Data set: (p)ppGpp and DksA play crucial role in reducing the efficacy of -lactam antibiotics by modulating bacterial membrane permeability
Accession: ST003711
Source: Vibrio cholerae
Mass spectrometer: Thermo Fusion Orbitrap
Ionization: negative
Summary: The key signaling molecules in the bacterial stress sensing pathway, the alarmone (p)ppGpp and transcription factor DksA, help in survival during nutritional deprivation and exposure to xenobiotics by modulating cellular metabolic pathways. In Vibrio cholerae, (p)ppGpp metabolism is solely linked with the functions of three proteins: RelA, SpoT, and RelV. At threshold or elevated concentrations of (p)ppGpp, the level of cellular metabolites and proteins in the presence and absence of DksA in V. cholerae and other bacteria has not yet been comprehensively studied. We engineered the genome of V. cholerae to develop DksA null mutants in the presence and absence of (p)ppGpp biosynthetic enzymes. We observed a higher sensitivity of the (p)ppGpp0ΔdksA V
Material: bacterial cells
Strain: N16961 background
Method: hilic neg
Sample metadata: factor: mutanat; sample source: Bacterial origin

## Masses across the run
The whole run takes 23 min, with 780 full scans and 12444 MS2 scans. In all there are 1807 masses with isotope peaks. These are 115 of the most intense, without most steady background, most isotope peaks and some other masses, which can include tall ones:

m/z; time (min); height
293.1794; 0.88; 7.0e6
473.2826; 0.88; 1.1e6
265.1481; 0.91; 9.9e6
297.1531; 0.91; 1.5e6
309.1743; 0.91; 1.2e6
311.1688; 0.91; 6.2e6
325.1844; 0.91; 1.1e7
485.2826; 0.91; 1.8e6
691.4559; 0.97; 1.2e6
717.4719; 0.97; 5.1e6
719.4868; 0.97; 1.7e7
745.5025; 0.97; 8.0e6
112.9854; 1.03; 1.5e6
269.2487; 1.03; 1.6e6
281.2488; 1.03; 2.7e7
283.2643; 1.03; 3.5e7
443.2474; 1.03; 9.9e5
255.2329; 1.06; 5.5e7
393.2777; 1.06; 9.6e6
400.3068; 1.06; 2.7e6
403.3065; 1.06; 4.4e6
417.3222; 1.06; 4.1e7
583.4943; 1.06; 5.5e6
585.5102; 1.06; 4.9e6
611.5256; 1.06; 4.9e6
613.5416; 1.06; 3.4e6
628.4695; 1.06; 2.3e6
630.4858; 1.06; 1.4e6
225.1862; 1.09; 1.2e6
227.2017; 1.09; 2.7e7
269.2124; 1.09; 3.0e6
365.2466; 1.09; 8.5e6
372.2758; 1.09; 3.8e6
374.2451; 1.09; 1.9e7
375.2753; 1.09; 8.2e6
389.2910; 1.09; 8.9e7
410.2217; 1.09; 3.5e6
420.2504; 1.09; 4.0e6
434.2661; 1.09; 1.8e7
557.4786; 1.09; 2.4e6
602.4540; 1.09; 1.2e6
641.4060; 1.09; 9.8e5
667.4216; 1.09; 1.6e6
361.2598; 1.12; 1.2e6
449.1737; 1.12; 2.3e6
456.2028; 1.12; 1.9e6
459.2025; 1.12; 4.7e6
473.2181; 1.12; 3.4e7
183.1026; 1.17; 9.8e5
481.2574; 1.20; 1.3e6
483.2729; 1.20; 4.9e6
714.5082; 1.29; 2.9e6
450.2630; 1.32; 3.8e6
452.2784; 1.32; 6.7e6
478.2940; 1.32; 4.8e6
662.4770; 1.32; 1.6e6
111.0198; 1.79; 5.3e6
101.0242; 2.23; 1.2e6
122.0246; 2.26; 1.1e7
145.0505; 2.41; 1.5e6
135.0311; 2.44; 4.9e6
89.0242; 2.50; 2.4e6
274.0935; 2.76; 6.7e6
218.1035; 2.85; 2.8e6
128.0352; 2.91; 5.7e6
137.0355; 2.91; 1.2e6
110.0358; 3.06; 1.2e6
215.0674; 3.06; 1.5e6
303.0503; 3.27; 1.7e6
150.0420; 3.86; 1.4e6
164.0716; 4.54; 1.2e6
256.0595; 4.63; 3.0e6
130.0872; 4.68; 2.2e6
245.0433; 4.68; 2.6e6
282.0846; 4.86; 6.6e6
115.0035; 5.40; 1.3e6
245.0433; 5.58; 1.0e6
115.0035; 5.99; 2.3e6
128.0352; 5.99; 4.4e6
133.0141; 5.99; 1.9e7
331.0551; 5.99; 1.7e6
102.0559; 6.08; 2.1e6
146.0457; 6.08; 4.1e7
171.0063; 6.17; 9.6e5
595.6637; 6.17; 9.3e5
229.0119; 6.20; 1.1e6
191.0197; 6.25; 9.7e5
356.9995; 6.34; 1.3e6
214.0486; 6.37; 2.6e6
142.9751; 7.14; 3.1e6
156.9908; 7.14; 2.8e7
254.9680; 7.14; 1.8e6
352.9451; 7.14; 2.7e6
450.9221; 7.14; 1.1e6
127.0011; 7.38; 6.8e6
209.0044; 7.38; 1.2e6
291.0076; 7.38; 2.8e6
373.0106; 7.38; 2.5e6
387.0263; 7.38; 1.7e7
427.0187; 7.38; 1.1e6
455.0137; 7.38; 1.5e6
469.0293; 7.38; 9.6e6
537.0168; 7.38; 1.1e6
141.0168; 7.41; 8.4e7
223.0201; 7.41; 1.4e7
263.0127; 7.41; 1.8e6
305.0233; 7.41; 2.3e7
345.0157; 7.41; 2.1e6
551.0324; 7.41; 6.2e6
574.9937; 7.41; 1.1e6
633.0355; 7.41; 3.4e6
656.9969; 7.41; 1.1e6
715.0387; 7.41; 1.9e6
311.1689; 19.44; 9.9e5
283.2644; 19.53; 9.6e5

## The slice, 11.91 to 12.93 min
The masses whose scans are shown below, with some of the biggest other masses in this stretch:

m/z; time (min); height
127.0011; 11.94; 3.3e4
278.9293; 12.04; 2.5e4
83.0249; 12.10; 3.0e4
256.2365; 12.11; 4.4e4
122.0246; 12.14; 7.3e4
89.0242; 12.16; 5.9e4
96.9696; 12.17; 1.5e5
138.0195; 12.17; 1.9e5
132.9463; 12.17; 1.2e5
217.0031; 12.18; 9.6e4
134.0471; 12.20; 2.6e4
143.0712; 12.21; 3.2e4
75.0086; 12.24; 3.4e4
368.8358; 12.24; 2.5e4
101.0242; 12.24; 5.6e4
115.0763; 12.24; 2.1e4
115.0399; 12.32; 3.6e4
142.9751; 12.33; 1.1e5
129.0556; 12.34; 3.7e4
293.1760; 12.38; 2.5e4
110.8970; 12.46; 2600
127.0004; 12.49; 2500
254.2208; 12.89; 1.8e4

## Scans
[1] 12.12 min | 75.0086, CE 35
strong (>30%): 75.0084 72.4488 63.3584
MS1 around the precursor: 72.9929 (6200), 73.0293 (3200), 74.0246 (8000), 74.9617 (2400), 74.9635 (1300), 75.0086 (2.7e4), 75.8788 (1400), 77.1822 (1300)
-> Ion formula C2H3O3-; adduct and structure open. May be an in-source fragment. Some main peaks are unassigned, so the spectrum may be mixed.

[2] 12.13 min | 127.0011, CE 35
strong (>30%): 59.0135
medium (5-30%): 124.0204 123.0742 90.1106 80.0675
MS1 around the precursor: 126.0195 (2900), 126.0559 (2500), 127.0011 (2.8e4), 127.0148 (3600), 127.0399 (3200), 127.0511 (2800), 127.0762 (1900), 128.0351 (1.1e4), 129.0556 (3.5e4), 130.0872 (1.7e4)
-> C3H4NaO4-; most likely C3H6O4 as [M+Na-2H]-. No structure assigned. Another ion of the same compound would help confirm this.
Fragment ions:
- 59.0135 = C2H3O2- loss of CHNaO2

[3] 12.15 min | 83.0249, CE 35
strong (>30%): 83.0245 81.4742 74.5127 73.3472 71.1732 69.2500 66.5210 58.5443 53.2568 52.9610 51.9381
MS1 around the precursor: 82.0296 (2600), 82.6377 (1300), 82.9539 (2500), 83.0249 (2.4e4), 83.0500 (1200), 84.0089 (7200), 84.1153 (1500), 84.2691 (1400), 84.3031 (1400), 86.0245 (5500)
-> Best ion formula, uncertain: C3H3N2O-. A better scan would help confirm this. Some main peaks are unassigned, so the spectrum may be mixed.

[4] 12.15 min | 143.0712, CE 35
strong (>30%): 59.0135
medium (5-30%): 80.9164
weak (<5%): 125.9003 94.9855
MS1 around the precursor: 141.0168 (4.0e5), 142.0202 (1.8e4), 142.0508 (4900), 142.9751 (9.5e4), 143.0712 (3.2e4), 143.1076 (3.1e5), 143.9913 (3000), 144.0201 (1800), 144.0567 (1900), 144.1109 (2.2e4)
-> C7H11O3-; most likely C7H12O3 as [M-H]-. No structure assigned. The spectrum may be mixed.
Fragment ions:
- 59.0135 = C2H3O2- loss of C5H8O

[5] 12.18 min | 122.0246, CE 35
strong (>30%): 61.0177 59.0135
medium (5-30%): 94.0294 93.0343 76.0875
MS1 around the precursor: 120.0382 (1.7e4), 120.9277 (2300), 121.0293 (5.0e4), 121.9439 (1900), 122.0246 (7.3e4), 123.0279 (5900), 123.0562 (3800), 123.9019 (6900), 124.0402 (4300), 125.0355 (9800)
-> Best ion formula, uncertain: C6H4NO2-.

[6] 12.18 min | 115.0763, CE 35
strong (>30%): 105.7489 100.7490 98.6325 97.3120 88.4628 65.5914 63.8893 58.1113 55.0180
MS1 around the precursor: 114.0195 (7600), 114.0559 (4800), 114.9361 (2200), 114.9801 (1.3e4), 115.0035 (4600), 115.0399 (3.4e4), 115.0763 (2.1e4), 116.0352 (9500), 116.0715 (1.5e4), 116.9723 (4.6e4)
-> Ion formula C6H11O2-; adduct and structure open. A better scan would help confirm this. Some main peaks are unassigned, so the spectrum may be mixed. The spectrum may be mixed.

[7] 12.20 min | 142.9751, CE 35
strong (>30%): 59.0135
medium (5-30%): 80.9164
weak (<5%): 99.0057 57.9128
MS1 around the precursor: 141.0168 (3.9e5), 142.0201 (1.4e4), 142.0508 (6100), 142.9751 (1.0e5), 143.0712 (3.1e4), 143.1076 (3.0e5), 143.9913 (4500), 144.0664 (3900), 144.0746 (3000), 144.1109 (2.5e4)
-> Best ion formula, uncertain: C2H4ClO5-. Another ion of the same compound would help confirm this. The spectrum may be mixed.

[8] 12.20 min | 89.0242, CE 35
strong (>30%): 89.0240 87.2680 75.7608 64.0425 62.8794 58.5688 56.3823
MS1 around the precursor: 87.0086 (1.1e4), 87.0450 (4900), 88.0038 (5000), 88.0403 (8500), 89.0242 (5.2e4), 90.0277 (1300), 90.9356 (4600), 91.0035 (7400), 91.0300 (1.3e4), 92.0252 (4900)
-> Best ion formula, uncertain: C3H5O3-. A better scan would help confirm this. Some main peaks are unassigned, so the spectrum may be mixed.

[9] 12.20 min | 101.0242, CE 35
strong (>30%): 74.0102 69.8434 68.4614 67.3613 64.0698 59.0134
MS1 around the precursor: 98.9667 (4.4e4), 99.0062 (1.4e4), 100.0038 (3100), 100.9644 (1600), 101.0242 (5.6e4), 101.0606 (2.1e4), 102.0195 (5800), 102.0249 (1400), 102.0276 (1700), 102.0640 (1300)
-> Best ion formula, uncertain: C4H5O3-. Some main peaks are unassigned, so the spectrum may be mixed.

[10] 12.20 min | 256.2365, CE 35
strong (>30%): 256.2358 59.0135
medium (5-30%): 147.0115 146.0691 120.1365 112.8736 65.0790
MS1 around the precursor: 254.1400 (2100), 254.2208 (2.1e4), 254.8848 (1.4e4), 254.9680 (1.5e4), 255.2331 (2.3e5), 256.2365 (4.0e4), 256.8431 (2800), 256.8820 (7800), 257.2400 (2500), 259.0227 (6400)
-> Ion formula C16H31O2-; adduct and structure open. What was isolated is the M+1 isotope of that ion.

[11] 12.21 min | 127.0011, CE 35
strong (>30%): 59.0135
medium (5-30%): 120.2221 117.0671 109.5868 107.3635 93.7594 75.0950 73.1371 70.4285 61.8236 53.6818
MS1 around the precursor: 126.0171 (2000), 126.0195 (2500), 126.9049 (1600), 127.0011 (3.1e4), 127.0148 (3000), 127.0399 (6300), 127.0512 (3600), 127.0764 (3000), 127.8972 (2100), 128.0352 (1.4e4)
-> Best ion formula, uncertain: C3H4NaO4-. Another ion of the same compound would help confirm this. Some main peaks are unassigned, so the spectrum may be mixed.

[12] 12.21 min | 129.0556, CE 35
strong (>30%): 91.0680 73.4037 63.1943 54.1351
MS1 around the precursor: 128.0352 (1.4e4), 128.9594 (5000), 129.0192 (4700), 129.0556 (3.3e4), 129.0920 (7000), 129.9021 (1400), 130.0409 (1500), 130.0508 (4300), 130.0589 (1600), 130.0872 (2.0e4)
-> Ion formula C6H9O3-; adduct and structure open. A better scan would help confirm this. Some main peaks are unassigned, so the spectrum may be mixed.

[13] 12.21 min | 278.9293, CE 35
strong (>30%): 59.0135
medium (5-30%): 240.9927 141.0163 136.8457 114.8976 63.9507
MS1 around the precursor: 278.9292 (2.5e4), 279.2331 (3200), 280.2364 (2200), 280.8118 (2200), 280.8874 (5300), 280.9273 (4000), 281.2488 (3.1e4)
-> Likely salt cluster ion: C4H6O8ClNaK-.

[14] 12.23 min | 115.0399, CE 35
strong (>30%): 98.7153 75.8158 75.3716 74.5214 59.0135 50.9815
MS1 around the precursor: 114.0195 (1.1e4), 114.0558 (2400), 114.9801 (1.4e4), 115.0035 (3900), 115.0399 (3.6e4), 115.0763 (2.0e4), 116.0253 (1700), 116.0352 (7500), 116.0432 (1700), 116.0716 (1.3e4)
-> Ion formula C5H7O3-; adduct and structure open. A better scan would help confirm this. Some main peaks are unassigned, so the spectrum may be mixed. The spectrum may be mixed.

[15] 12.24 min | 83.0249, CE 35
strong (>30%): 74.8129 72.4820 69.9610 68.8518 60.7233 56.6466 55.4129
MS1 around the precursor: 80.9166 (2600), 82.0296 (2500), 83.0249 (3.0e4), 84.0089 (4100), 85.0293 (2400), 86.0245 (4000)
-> Best ion formula, uncertain: C3H3N2O-. A better scan would help confirm this. Some main peaks are unassigned, so the spectrum may be mixed.

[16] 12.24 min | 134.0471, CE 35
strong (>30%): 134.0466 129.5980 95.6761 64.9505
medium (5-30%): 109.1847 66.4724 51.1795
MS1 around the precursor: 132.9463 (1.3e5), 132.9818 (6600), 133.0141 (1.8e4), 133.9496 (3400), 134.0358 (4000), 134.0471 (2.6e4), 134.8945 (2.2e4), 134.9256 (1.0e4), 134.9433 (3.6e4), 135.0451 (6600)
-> Best ion formula, uncertain: C5H4N5-. A better scan would help confirm this. Some main peaks are unassigned, so the spectrum may be mixed.

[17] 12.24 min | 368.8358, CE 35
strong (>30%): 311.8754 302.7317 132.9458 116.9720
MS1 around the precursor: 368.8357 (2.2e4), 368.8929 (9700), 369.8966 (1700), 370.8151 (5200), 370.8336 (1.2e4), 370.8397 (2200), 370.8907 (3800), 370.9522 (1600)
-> Likely inorganic or metal-containing ion.

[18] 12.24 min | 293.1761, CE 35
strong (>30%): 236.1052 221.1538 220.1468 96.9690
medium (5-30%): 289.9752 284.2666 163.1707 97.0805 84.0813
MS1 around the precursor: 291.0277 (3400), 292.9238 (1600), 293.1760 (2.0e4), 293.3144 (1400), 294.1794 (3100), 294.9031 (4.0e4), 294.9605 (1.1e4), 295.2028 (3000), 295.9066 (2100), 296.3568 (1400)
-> Ion formula C17H25O4-; adduct and structure open. A better scan would help confirm this.
Fragment ions:
- 220.1468 = C14H20O2-•
- 221.1538 = C14H21O2- loss of C3H4O2
- 236.1052 = C13H16O4-•

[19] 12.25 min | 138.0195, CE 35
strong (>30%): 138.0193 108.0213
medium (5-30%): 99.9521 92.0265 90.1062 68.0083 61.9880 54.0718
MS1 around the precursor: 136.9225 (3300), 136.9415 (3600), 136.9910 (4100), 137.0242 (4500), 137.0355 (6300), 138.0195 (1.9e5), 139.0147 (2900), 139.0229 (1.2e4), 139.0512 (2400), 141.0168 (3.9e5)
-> C6H4NO3-; most likely C6H5NO3 as [M-H]-. No structure assigned.

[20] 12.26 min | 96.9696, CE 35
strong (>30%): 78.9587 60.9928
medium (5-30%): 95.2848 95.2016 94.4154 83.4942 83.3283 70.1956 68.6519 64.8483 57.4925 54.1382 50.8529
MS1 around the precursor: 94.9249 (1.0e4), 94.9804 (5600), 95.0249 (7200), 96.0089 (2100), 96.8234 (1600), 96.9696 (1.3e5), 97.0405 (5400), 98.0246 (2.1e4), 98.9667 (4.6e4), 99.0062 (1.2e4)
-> CH2ClO3-; most likely CH3ClO3 as [M-H]-. No structure assigned. A better scan would help confirm this.
Fragment ions:
- 60.9928 = CHO3- loss of HCl
- 78.9587 = CClO2- loss of H2O
Chance of each structure:
- chloromethanetriol, OC(O)(O)Cl as [M-H]-: 0.19
- Carbonic acid, O=C(O)O as [M+Cl]-: 0.04
- something else: 0.77

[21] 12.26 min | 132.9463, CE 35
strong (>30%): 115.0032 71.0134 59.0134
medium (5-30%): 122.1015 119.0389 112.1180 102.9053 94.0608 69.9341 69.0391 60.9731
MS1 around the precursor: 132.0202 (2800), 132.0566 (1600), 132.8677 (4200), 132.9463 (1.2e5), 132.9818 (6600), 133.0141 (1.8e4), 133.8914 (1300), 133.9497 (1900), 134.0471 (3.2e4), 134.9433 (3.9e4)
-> Not annotated.

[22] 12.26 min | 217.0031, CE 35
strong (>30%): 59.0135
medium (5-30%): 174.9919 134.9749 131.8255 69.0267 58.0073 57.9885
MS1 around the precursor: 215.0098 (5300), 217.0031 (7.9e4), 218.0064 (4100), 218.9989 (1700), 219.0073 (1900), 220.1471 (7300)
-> Formula candidates: C4H11O6P2-, score 0.23. Precursor loses C2H2O to 174.9919.

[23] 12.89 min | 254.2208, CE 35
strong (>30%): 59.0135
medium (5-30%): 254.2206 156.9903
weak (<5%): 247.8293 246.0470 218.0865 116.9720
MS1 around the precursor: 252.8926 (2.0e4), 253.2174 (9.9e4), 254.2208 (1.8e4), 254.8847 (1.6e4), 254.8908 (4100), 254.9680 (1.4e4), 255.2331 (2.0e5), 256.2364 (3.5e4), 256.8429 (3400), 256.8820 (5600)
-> Best ion formula, uncertain: C16H29O2-. What was isolated is the M+1 isotope of that ion. The spectrum may be mixed.

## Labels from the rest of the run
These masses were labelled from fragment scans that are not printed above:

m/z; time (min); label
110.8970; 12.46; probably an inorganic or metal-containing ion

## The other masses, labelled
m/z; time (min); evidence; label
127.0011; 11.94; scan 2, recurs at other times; probably C3H6O4 [M+Na-2H]- (perhaps background, or a peak's tail)
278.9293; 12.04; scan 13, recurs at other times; probably a salt cluster ion (perhaps background, or a peak's tail)
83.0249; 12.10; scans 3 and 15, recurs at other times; tentatively C3H3N2O- (the spectrum may be mixed) (perhaps background, or a peak's tail)
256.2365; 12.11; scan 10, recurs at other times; perhaps an isotope peak of C16H31O2- (perhaps background, or a peak's tail)
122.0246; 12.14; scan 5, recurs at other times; tentatively C6H4NO2- (perhaps background, or a peak's tail)
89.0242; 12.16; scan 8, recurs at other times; tentatively C3H5O3- (the spectrum may be mixed) (perhaps background, or a peak's tail)
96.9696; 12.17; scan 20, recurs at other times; probably CH3ClO3 [M-H]- (perhaps background, or a peak's tail)
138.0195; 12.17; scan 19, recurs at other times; probably C6H5NO3 [M-H]- (perhaps background, or a peak's tail)
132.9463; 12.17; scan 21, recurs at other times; unlabelled (perhaps background, or a peak's tail)
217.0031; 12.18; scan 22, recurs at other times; unlabelled (perhaps background, or a peak's tail)
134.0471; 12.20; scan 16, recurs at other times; tentatively C5H4N5- (the spectrum may be mixed) (perhaps background, or a peak's tail)
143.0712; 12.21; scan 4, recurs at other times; probably C7H12O3 [M-H]- (the spectrum may be mixed) (perhaps background, or a peak's tail)
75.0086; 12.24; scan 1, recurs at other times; probably C2H3O3- (the spectrum may be mixed) (perhaps background, or a peak's tail)
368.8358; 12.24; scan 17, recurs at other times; probably an inorganic or metal-containing ion (perhaps background, or a peak's tail)
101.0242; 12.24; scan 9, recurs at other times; tentatively C4H5O3- (the spectrum may be mixed) (perhaps background, or a peak's tail)
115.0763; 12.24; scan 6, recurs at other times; probably C6H11O2- (the spectrum may be mixed) (perhaps background, or a peak's tail)
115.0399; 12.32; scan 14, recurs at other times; probably C5H7O3- (the spectrum may be mixed) (perhaps background, or a peak's tail)
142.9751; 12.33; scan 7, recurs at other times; tentatively C2H4ClO5- (the spectrum may be mixed) (perhaps background, or a peak's tail)
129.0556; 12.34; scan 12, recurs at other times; probably C6H9O3- (the spectrum may be mixed) (perhaps background, or a peak's tail)
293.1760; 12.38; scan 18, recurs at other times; probably C17H25O4- (perhaps background, or a peak's tail)
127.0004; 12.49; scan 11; tentatively C3H4NaO4- (the spectrum may be mixed)
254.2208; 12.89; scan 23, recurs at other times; perhaps an isotope peak of C16H29O2- (perhaps background, or a peak's tail)